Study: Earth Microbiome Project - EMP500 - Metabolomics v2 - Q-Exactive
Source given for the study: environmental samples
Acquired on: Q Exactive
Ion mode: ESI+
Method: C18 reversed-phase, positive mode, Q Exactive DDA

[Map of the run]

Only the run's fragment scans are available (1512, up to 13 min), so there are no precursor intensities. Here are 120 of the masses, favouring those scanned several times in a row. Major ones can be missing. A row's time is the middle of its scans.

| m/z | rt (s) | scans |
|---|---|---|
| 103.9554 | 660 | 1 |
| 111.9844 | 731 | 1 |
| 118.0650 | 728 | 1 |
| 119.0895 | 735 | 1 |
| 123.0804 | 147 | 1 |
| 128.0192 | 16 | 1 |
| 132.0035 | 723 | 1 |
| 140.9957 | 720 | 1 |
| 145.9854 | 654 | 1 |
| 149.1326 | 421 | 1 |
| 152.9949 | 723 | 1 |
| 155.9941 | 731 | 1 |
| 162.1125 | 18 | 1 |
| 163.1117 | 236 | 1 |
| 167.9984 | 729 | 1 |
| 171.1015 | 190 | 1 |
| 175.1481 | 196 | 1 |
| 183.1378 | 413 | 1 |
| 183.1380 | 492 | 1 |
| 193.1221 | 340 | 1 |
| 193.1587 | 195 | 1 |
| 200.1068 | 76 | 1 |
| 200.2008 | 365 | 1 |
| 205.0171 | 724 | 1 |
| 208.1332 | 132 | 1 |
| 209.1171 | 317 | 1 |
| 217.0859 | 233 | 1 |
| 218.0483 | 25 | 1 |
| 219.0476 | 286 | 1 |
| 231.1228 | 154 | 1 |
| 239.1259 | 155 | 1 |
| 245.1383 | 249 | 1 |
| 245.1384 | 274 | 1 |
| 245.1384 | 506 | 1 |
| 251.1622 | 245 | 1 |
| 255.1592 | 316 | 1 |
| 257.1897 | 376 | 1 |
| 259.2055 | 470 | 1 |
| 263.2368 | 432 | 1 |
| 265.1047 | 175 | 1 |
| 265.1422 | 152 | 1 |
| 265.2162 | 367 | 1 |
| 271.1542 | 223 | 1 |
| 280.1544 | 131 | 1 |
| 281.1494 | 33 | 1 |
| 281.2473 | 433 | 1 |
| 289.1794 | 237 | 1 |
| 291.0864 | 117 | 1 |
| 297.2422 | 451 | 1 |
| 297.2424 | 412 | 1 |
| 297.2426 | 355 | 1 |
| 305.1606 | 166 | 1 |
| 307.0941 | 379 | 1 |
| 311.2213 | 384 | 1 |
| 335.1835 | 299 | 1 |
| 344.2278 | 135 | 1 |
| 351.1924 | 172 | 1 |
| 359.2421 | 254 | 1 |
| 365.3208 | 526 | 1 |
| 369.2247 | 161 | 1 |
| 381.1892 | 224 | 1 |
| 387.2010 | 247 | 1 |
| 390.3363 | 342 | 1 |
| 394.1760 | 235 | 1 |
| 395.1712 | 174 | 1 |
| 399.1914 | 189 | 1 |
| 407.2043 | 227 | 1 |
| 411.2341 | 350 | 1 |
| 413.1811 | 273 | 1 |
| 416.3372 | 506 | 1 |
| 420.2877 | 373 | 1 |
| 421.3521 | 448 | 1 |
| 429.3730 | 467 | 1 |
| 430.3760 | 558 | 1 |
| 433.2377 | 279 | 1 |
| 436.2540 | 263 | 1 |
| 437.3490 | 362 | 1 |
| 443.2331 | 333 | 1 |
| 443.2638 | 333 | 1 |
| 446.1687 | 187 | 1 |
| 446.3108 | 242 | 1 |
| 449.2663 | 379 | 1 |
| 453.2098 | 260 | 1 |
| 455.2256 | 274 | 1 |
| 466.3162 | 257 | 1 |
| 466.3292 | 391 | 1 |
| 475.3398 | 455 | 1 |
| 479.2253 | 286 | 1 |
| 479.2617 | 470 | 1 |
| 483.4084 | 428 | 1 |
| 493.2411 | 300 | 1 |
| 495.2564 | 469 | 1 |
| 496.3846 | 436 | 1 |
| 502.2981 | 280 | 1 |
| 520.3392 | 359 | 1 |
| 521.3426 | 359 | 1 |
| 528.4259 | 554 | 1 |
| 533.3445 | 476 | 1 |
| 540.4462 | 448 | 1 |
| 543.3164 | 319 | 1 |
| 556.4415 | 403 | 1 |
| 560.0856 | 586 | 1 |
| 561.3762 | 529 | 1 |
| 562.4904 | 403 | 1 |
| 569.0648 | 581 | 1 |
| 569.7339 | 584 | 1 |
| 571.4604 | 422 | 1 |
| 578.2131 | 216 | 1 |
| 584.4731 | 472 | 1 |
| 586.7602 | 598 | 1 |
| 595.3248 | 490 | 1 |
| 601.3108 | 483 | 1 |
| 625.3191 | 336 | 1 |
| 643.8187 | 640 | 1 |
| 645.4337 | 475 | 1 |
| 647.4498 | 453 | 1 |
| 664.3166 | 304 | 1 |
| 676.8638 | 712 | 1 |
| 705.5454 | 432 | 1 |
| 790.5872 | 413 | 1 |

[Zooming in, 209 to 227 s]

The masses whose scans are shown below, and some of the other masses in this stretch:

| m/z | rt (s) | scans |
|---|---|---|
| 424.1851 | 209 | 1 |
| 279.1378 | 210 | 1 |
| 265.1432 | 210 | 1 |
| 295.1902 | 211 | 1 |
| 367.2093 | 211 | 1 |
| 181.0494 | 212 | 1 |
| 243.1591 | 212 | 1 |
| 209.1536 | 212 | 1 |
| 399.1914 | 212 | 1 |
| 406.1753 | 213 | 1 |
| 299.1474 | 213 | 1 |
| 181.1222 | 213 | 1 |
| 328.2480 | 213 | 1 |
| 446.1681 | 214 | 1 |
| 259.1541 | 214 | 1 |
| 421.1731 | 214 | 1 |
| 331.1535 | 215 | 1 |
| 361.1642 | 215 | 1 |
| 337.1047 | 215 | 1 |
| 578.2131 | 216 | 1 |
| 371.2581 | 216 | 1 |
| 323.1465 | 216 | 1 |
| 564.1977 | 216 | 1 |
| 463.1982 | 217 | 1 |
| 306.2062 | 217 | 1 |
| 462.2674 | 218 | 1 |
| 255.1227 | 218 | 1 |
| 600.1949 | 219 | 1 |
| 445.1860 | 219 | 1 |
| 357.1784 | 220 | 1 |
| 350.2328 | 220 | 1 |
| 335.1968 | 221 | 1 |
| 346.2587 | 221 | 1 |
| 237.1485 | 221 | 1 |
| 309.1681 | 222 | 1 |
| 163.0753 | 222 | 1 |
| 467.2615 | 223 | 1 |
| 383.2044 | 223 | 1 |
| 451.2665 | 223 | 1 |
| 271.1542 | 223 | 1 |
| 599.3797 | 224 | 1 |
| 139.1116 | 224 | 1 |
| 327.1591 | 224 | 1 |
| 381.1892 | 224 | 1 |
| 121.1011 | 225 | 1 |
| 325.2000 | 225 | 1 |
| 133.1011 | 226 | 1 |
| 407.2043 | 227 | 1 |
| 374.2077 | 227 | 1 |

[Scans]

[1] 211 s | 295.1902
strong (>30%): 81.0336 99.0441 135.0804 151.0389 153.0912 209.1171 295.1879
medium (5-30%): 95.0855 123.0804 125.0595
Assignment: The ion is C17H27O4+. Confidence 0.99.
Assigned peaks: 81.0336: C5H5O+ | 95.0855: C7H11+ | 99.0441: C5H7O2+ | 123.0804: C8H11O+ | 125.0595: C7H9O2+ | 135.0804: C9H11O+ | 151.0389: C8H7O3+ | 153.0912: C9H13O2+ | 209.1171: C12H17O3+ | 295.1879: C17H27O4+ precursor

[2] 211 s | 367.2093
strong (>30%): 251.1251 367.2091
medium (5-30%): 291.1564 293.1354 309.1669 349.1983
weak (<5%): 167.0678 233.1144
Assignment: Likely formula C18H32O6 ([M+Na]+, ion C18H32NaO6+). Confidence 0.88.
Assigned peaks: 167.0678: C7H12NaO3+ | 233.1144: C12H18NaO3+ | 251.1251: C12H20NaO4+ | 291.1564: C15H24NaO4+ | 293.1354: C14H22NaO5+ | 309.1669: C15H26NaO5+ | 349.1983: C18H30NaO5+ | 367.2091: C18H32NaO6+ precursor

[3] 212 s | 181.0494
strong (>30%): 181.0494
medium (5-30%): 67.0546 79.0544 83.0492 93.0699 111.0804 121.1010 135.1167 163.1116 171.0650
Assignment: The ion is C9H9O4+. Confidence 1.00.
Assigned peaks: 67.0546: C5H7+ | 79.0544: C6H7+ | 83.0492: C5H7O+ | 93.0699: C7H9+ | 181.0494: C9H9O4+ precursor

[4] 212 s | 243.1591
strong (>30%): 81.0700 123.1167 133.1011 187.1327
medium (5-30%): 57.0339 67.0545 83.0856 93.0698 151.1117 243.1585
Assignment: Likely formula C13H22O4 ([M+H]+, ion C13H23O4+). Confidence 0.96.
Assigned peaks: 57.0339: C3H5O+ | 67.0545: C5H7+ | 81.0700: C6H9+ | 83.0856: C6H11+ | 93.0698: C7H9+ | 123.1167: C9H15+ | 133.1011: C10H13+ | 151.1117: C10H15O+ | 187.1327: C10H19O3+ | 243.1585: C13H23O4+ precursor

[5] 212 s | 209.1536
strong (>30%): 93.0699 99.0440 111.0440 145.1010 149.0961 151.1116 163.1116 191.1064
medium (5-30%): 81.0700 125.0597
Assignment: The ion is C13H21O2+. Confidence 1.00.
Assigned peaks: 81.0700: C6H9+ | 93.0699: C7H9+ | 99.0440: C5H7O2+ | 111.0440: C6H7O2+ | 125.0597: C7H9O2+ | 145.1010: C11H13+ | 149.0961: C10H13O+ | 151.1116: C10H15O+ | 163.1116: C11H15O+

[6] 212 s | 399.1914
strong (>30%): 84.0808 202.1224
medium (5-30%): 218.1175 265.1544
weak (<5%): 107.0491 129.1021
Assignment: Likely formula C22H26N2O5 ([M+H]+, ion C22H27N2O5+). Confidence 1.00.
Structure candidates for C22H26N2O5 [M+H]+, most likely first: O=C(Cc1ccccc1)NCCCCC(NC(=O)Cc1ccc(O)cc1)C(=O)O (in silico) (0.18) | not listed (0.82)
Assigned peaks: 84.0808: C5H10N+ | 107.0491: C7H7O+ | 129.1021: C6H13N2O+ | 202.1224: C13H16NO+ | 218.1175: C13H16NO2+ | 265.1544: C14H21N2O3+

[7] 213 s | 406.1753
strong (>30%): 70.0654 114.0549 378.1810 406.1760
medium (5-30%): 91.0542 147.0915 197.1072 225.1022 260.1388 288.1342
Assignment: Losses from the precursor: CO to 378.1810. Low-mass fragments fit 147.0915 C9H11N2+, 114.0549 C5H8NO2+, 91.0542 C7H7+, 70.0654 C4H8N+. Ranked ion formulas (unconfirmed): C23H24N3O4+, score 0.31.

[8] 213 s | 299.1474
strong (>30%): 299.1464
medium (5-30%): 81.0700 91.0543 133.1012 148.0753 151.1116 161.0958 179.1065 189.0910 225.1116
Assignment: Low-mass fragments fit 151.1116 C10H15O+, 148.0753 C9H10NO+, 133.1012 C10H13+, 91.0543 C7H7+, 81.0700 C6H9+.

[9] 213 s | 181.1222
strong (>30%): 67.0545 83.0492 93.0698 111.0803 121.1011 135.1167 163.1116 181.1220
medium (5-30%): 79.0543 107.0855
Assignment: The ion is C11H17O2+. Confidence 1.00.
Assigned peaks: 67.0545: C5H7+ | 79.0543: C6H7+ | 83.0492: C5H7O+ | 93.0698: C7H9+ | 107.0855: C8H11+ | 111.0803: C7H11O+ | 121.1011: C9H13+ | 135.1167: C10H15+ | 163.1116: C11H15O+ | 181.1220: C11H17O2+ precursor

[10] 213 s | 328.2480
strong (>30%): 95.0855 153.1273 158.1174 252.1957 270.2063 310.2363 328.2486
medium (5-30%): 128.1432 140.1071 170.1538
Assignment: The ion is C18H34NO4+. Confidence 0.99.
Assigned peaks: 95.0855: C7H11+ | 128.1432: C8H18N+ | 140.1071: C8H14NO+ | 153.1273: C10H17O+ | 158.1174: C8H16NO2+ | 170.1538: C10H20NO+ | 252.1957: C15H26NO2+ | 270.2063: C15H28NO3+ | 328.2486: C18H34NO4+ precursor

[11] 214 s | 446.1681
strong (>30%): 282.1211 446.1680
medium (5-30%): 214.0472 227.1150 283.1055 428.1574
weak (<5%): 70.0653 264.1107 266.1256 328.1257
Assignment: Ion formula probably C23H25N3NaO5+. Confidence 0.74.
Assigned peaks: 70.0653: C4H8N+ | 214.0472: C10H9NNaO3+ | 227.1150: C12H16N2NaO+ | 264.1107: C14H15N3NaO+ | 266.1256: C14H17N3NaO+ | 282.1211: C14H17N3NaO2+ | 283.1055: C14H16N2NaO3+ | 328.1257: C15H19N3NaO4+ | 428.1574: C23H23N3NaO4+ | 446.1680: C23H25N3NaO5+ precursor

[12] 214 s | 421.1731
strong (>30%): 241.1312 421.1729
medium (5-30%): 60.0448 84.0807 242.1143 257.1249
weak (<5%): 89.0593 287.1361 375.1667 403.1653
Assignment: Appears at about the same time as scan 6, and the two masses fit one molecule, C22H26N2O5, as [M+H]+ there and [M+Na]+ here. The ion is then C22H26N2NaO5+.
Assigned peaks: 60.0448: C2H6NO+ | 84.0807: C5H10N+ | 241.1312: C13H18N2NaO+ | 242.1143: C13H17NNaO2+ | 257.1249: C12H19NO5+• | 287.1361: C14H20N2NaO3+ | 375.1667: C21H24N2NaO3+ | 421.1729: C22H26N2NaO5+ precursor

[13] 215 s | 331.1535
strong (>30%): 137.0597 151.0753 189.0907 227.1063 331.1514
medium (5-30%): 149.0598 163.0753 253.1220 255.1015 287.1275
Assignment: The ion is C19H23O5+. Confidence 1.00.
Assigned peaks: 137.0597: C8H9O2+ | 149.0598: C9H9O2+ | 151.0753: C9H11O2+ | 163.0753: C10H11O2+ | 189.0907: C12H13O2+ | 227.1063: C15H15O2+ | 253.1220: C17H17O2+ | 255.1015: C16H15O3+ | 287.1275: C17H19O4+ | 331.1514: C19H23O5+ precursor

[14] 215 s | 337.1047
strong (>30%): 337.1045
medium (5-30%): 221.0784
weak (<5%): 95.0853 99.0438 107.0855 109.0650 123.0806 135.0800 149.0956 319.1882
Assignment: Low-mass fragments fit 149.0956 C10H13O+, 135.0800 C9H11O+, 123.0806 C8H11O+, 109.0650 C7H9O+, 107.0855 C8H11+, 99.0438 C5H7O2+, 95.0853 C7H11+.

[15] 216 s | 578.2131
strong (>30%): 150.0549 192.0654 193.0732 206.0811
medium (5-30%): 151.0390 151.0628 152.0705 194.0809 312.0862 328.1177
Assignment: [M+H]+ of C30H31N3O9; a weak lead is CC(=O)NCCc1ccc2c(c1)OC(c1ccc3c(c1)OC(NC(C)=O)C(c1ccc(O)c(O)c1)O3)C(NC(C)=O)O2 or something close to it. Confidence 0.51.
Structure candidates for C30H31N3O9 [M+H]+, most likely first: CC(=O)NCCc1ccc2c(c1)OC(NC(C)=O)C(c1ccc3c(c1)OC(NC(C)=O)C(c1ccc(O)c(O)c1)O3)O2 (0.11) | CC(=O)NCCc1ccc2c(c1)OC(c1ccc3c(c1)OC(NC(C)=O)C(c1ccc(O)c(O)c1)O3)C(NC(C)=O)O2 (0.11) | CC(=O)NCCc1ccc2c(c1)OC(c1ccc3c(c1)OC(c1ccc(O)c(O)c1)C(NC(C)=O)O3)C(NC(C)=O)O2 (0.11) | CC(=O)NCCc1ccc2c(c1)OC(NC(C)=O)C(c1ccc3c(c1)OC(c1ccc(O)c(O)c1)C(NC(C)=O)O3)O2 (0.10) | not listed (0.57)
Assigned peaks: 150.0549: C8H8NO2+ | 151.0390: C8H7O3+ | 151.0628: C8H9NO2+• | 152.0705: C8H10NO2+ | 192.0654: C10H10NO3+ | 193.0732: C10H11NO3+• | 194.0809: C10H12NO3+ | 206.0811: C11H12NO3+ | 312.0862: C17H14NO5+ | 328.1177: C18H18NO5+

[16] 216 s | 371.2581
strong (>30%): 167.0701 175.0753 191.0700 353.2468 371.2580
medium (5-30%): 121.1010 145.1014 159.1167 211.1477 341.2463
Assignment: The ion is C24H35O3+. Confidence 0.99. Class: Steroids and steroid derivatives.
Assigned peaks: 121.1010: C9H13+ | 145.1014: C11H13+ | 159.1167: C12H15+ | 167.0701: C9H11O3+ | 175.0753: C11H11O2+ | 191.0700: C11H11O3+ | 211.1477: C16H19+ | 341.2463: C23H33O2+ | 353.2468: C24H33O2+ | 371.2580: C24H35O3+ precursor

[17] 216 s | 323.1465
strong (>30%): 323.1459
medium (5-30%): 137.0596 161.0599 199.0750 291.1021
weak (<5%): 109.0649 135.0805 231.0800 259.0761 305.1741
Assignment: The ion is C15H24NaO6+. This ion alone may not settle the call. Confidence 0.95.
Assigned peaks: 109.0649: C7H9O+ | 135.0805: C9H11O+ | 137.0596: C8H9O2+ | 161.0599: C10H9O2+ | 199.0750: C13H11O2+ | 323.1459: C15H24NaO6+ precursor

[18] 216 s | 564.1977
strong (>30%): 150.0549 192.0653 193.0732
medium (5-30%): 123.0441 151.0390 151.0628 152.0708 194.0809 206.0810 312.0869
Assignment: Low-mass fragments fit 152.0708 C8H10NO2+, 123.0441 C7H7O2+. Ranked ion formulas (unconfirmed): C29H30N3O9+, score 0.25.

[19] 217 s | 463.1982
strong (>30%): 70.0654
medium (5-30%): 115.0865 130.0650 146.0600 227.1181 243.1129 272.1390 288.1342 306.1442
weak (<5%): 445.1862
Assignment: Likely formula C25H26N4O5 ([M+H]+, ion C25H27N4O5+). Confidence 0.71.
Assigned peaks: 70.0654: C4H8N+ | 115.0865: C5H11N2O+ | 130.0650: C9H8N+ | 146.0600: C9H8NO+ | 227.1181: C14H15N2O+ | 243.1129: C14H15N2O2+ | 272.1390: C15H18N3O2+ | 288.1342: C15H18N3O3+ | 306.1442: C15H20N3O4+ | 445.1862: C25H25N4O4+

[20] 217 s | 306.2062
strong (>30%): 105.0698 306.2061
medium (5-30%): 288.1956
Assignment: Likely formula C18H27NO3 ([M+H]+, ion C18H28NO3+). Confidence 0.87.
Assigned peaks: 105.0698: C8H9+ | 288.1956: C18H26NO2+ | 306.2061: C18H28NO3+ precursor

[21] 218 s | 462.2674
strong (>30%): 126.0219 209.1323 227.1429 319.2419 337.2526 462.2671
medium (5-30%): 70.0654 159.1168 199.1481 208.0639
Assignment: Ion formula probably C26H40NO4S+. Confidence 0.64.
Assigned peaks: 70.0654: C4H8N+ | 126.0219: C2H8NO3S+ | 159.1168: C12H15+ | 199.1481: C15H19+ | 208.0639: C7H14NO4S+ | 209.1323: C16H17+ | 227.1429: C16H19O+ | 319.2419: C24H31+ | 337.2526: C24H33O+ | 462.2671: C26H40NO4S+ precursor

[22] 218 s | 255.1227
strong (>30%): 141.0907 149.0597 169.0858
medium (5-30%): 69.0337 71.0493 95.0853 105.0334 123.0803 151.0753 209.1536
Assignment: Likely formula C13H18O5 ([M+H]+, ion C13H19O5+). Confidence 0.84.
Assigned peaks: 69.0337: C4H5O+ | 71.0493: C4H7O+ | 95.0853: C7H11+ | 105.0334: C7H5O+ | 123.0803: C8H11O+ | 141.0907: C8H13O2+ | 149.0597: C9H9O2+ | 151.0753: C9H11O2+ | 169.0858: C9H13O3+

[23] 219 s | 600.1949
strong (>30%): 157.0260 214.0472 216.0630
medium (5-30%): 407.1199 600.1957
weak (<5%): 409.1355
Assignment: Elutes with scan 15, and together they fit one molecule, C30H31N3O9, as [M+H]+ there and [M+Na]+ here. So this ion is probably C30H31N3NaO9+.
Structure candidates for C30H31N3O9 [M+Na]+, most likely first: CC(=O)NCCc1ccc2c(c1)OC(c1ccc3c(c1)OC(c1ccc(O)c(O)c1)C(NC(C)=O)O3)C(NC(C)=O)O2 (0.10) | CC(=O)NCCc1ccc2c(c1)OC(NC(C)=O)C(c1ccc3c(c1)OC(NC(C)=O)C(c1ccc(O)c(O)c1)O3)O2 (0.07) | CC(=O)NCCc1ccc2c(c1)OC(NC(C)=O)C(c1ccc3c(c1)OC(c1ccc(O)c(O)c1)C(NC(C)=O)O3)O2 (0.05) | CC(=O)NCCc1ccc2c(c1)OC(c1ccc3c(c1)OC(NC(C)=O)C(c1ccc(O)c(O)c1)O3)C(NC(C)=O)O2 (0.04) | not listed (0.74)
Assigned peaks: 157.0260: C8H6NaO2+ | 214.0472: C10H9NNaO3+ | 216.0630: C10H11NNaO3+ | 407.1199: C20H20N2NaO6+ | 600.1957: C30H31N3NaO9+ precursor

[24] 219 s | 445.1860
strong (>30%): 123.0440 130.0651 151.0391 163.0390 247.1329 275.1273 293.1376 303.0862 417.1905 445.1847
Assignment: Losses from the precursor: CO to 417.1905. Low-mass fragments fit 130.0651 C9H8N+, 123.0440 C7H7O2+.

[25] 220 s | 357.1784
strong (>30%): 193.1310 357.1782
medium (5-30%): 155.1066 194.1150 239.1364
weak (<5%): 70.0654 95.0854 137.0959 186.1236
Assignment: Likely formula C18H26N2O4 ([M+Na]+, ion C18H26N2NaO4+). Confidence 0.76.
Assigned peaks: 70.0654: C4H8N+ | 95.0854: C7H11+ | 137.0959: C9H13O+ | 155.1066: C9H15O2+ | 193.1310: C9H18N2NaO+ | 194.1150: C9H17NNaO2+ | 239.1364: C10H20N2NaO3+ | 357.1782: C18H26N2NaO4+ precursor

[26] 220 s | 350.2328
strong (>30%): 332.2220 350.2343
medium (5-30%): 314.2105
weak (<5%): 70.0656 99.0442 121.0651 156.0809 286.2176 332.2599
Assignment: Likely formula C20H31NO4 ([M+H]+, ion C20H32NO4+). Confidence 0.89.
Structure candidates for C20H31NO4 [M+H]+, most likely first: CC12CC3(CCC4C(C)(C(=O)O)CCCC4(C)C3CC1O)CC(=O)N2 (0.10) | not listed (0.90)
Assigned peaks: 70.0656: C4H8N+ | 99.0442: C5H7O2+ | 121.0651: C8H9O+ | 156.0809: C11H10N+ | 314.2105: C20H28NO2+ | 332.2220: C20H30NO3+ | 350.2343: C20H32NO4+ precursor

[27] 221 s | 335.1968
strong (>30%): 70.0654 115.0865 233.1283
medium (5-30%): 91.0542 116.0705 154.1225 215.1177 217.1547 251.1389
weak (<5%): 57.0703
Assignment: Elutes with scan 25, and together they fit one molecule, C18H26N2O4, as [M+Na]+ there and [M+H]+ here. The ion is then C18H27N2O4+.
Assigned peaks: 57.0703: C4H9+ | 70.0654: C4H8N+ | 91.0542: C7H7+ | 115.0865: C5H11N2O+ | 116.0705: C5H10NO2+ | 154.1225: C9H16NO+ | 215.1177: C13H15N2O+ | 217.1547: C10H21N2O3+ | 233.1283: C13H17N2O2+ | 251.1389: C13H19N2O3+

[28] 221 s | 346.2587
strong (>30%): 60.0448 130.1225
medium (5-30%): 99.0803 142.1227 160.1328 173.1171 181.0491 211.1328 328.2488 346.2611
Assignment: Likely formula C18H35NO5 ([M+H]+, ion C18H36NO5+). A better scan would help confirm this. Confidence 0.85.
Assigned peaks: 60.0448: C2H6NO+ | 99.0803: C6H11O+ | 130.1225: C7H16NO+ | 142.1227: C8H16NO+ | 160.1328: C8H18NO2+ | 173.1171: C9H17O3+ | 328.2488: C18H34NO4+ | 346.2611: C18H36NO5+ precursor

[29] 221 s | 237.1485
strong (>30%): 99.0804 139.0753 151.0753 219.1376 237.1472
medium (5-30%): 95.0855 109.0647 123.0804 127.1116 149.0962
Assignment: The ion is C14H21O3+. Confidence 1.00.
Assigned peaks: 95.0855: C7H11+ | 99.0804: C6H11O+ | 109.0647: C7H9O+ | 123.0804: C8H11O+ | 127.1116: C8H15O+ | 139.0753: C8H11O2+ | 149.0962: C10H13O+ | 151.0753: C9H11O2+ | 219.1376: C14H19O2+ | 237.1472: C14H21O3+ precursor

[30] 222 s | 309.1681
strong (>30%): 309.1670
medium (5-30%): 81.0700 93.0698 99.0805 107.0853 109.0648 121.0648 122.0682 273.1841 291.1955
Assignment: Ion formula probably C15H26NaO5+. A better scan would help confirm this. Confidence 0.69.
Assigned peaks: 81.0700: C6H9+ | 93.0698: C7H9+ | 99.0805: C6H11O+ | 107.0853: C8H11+ | 109.0648: C7H9O+ | 121.0648: C8H9O+ | 309.1670: C15H26NaO5+ precursor

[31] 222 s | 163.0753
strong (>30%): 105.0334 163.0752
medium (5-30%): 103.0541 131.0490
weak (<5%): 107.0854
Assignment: The ion is C10H11O2+. Confidence 1.00.
Assigned peaks: 103.0541: C8H7+ | 105.0334: C7H5O+ | 107.0854: C8H11+ | 131.0490: C9H7O+ | 163.0752: C10H11O2+ precursor

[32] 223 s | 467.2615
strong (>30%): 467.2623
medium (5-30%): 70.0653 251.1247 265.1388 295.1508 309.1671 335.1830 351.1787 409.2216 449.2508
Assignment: Losses from the precursor: H2O to 449.2508. Low-mass fragments fit 70.0653 C4H8N+.

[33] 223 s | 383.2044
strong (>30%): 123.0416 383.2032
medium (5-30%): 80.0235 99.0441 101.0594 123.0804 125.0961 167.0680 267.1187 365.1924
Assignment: Ion formula probably C18H32NaO7+. A better scan would help confirm this. Confidence 0.76.
Assigned peaks: 99.0441: C5H7O2+ | 101.0594: C5H9O2+ | 123.0416: C5H8NaO2+ | 123.0804: C8H11O+ | 125.0961: C8H13O+ | 167.0680: C7H12NaO3+ | 365.1924: C18H30NaO6+ | 383.2032: C18H32NaO7+ precursor

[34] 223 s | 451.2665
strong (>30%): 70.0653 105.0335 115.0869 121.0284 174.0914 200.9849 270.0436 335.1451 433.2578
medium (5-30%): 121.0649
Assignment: Low-mass fragments fit 121.0649 C8H9O+, 115.0869 C5H11N2O+, 70.0653 C4H8N+.

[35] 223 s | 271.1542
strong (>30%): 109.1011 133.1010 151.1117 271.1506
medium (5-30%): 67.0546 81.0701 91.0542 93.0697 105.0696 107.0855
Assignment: The ion is C14H23O5+. Confidence 0.99.
Assigned peaks: 67.0546: C5H7+ | 81.0701: C6H9+ | 91.0542: C7H7+ | 93.0697: C7H9+ | 105.0696: C8H9+ | 107.0855: C8H11+ | 109.1011: C8H13+ | 133.1010: C10H13+ | 151.1117: C10H15O+

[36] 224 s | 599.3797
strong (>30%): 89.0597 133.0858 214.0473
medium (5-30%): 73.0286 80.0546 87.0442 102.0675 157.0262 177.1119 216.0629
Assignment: Low-mass fragments fit 133.0858 C6H13O3+, 89.0597 C4H9O2+, 87.0442 C4H7O2+, 73.0286 C3H5O2+.

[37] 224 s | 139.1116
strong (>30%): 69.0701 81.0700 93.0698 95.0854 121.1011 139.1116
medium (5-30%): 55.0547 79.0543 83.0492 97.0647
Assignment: The ion is C9H15O+. Confidence 1.00.
Assigned peaks: 55.0547: C4H7+ | 69.0701: C5H9+ | 79.0543: C6H7+ | 81.0700: C6H9+ | 83.0492: C5H7O+ | 93.0698: C7H9+ | 95.0854: C7H11+ | 97.0647: C6H9O+ | 121.1011: C9H13+ | 139.1116: C9H15O+ precursor

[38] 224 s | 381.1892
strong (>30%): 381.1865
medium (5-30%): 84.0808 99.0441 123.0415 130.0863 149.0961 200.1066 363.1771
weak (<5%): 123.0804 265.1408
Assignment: Low-mass fragments fit 149.0961 C10H13O+, 130.0863 C6H12NO2+, 123.0804 C8H11O+, 99.0441 C5H7O2+, 84.0808 C5H10N+.

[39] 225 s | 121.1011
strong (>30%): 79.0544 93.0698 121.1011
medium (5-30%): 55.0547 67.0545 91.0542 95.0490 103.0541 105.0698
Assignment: The ion is C9H13+. Confidence 1.00.
Assigned peaks: 55.0547: C4H7+ | 67.0545: C5H7+ | 79.0544: C6H7+ | 91.0542: C7H7+ | 93.0698: C7H9+ | 105.0698: C8H9+ | 121.1011: C9H13+ precursor

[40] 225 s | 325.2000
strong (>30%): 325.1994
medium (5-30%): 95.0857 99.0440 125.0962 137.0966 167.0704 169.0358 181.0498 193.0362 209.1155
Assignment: Ion formula probably C18H29O5+. A better scan would help confirm this. Confidence 0.81.
Assigned peaks: 95.0857: C7H11+ | 99.0440: C5H7O2+ | 125.0962: C8H13O+ | 137.0966: C9H13O+ | 167.0704: C9H11O3+ | 181.0498: C9H9O4+ | 325.1994: C18H29O5+ precursor

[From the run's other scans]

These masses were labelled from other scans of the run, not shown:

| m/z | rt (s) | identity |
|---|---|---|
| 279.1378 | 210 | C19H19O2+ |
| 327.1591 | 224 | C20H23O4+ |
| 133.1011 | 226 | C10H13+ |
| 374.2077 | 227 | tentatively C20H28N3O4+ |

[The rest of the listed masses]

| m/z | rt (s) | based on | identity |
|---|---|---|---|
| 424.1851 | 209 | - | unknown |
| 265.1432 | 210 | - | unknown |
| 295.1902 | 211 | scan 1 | C17H27O4+ |
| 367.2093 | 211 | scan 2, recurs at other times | probably C18H32O6 [M+Na]+ (perhaps background, or a peak's tail) |
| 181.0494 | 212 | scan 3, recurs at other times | C9H9O4+ (perhaps background, or a peak's tail) |
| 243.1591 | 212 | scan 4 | probably C13H22O4 [M+H]+ |
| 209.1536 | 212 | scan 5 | C13H21O2+ |
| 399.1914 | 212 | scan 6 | probably C22H26N2O5 [M+H]+ |
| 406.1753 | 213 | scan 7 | unknown |
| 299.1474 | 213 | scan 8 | unknown |
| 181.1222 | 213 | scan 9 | C11H17O2+ |
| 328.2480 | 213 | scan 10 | C18H34NO4+ |
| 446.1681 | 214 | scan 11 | tentatively C23H25N3NaO5+ |
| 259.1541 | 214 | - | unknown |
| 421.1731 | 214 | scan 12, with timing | probably [M+Na]+ of the molecule that gives 399.1914 (C22H26N2O5) |
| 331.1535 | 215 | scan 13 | C19H23O5+ |
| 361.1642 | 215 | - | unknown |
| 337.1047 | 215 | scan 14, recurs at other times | unknown (perhaps background, or a peak's tail) |
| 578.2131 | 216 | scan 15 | tentatively CC(=O)NCCc1ccc2c(c1)OC(c1ccc3c(c1)OC(NC(C)=O)C(c1ccc(O)c(O)c1)O3)C(NC(C)=O)O2 or an isomer, C30H31N3O9 [M+H]+ |
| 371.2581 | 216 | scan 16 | C24H35O3+ |
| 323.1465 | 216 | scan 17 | probably C15H24NaO6+ |
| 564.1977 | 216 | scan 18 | unknown |
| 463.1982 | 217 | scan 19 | probably C25H26N4O5 [M+H]+ |
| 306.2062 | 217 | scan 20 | probably C18H27NO3 [M+H]+ |
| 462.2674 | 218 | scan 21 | tentatively C26H40NO4S+ |
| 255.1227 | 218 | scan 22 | probably C13H18O5 [M+H]+ |
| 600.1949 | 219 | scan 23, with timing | probably [M+Na]+ of the molecule that gives 578.2131 (C30H31N3O9) |
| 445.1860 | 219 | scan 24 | unknown |
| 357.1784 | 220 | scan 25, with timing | probably [M+Na]+ of the molecule that gives 335.1968 (C18H26N2O4) |
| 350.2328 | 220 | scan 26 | probably C20H31NO4 [M+H]+ |
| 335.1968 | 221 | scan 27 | probably C18H26N2O4 [M+H]+ |
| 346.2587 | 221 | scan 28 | probably C18H35NO5 [M+H]+ |
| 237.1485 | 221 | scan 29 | C14H21O3+ |
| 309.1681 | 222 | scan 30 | tentatively C15H26NaO5+ |
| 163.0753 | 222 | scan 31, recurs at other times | C10H11O2+ (perhaps background, or a peak's tail) |
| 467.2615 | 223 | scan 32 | unknown |
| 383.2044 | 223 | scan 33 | tentatively C18H32NaO7+ |
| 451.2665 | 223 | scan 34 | unknown |
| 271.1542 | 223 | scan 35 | C14H23O5+ |
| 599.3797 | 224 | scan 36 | unknown |
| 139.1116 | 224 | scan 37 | C9H15O+ |
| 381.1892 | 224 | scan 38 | unknown |
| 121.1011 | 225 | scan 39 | C9H13+ |
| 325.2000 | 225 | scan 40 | tentatively C18H29O5+ |
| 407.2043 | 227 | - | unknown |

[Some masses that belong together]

- At 212 s, 2 masses probably come from one molecule, C22H26N2O5: 399.1914 [M+H]+ and 421.1731 [M+Na]+.
- At 216 s, 2 masses probably come from one molecule, tentatively CC(=O)NCCc1ccc2c(c1)OC(c1ccc3c(c1)OC(NC(C)=O)C(c1ccc(O)c(O)c1)O3)C(NC(C)=O)O2 or an isomer (C30H31N3O9): 578.2131 [M+H]+ and 600.1949 [M+Na]+.
- At 221 s, 2 masses probably come from one molecule, C18H26N2O4: 335.1968 [M+H]+ and 357.1784 [M+Na]+.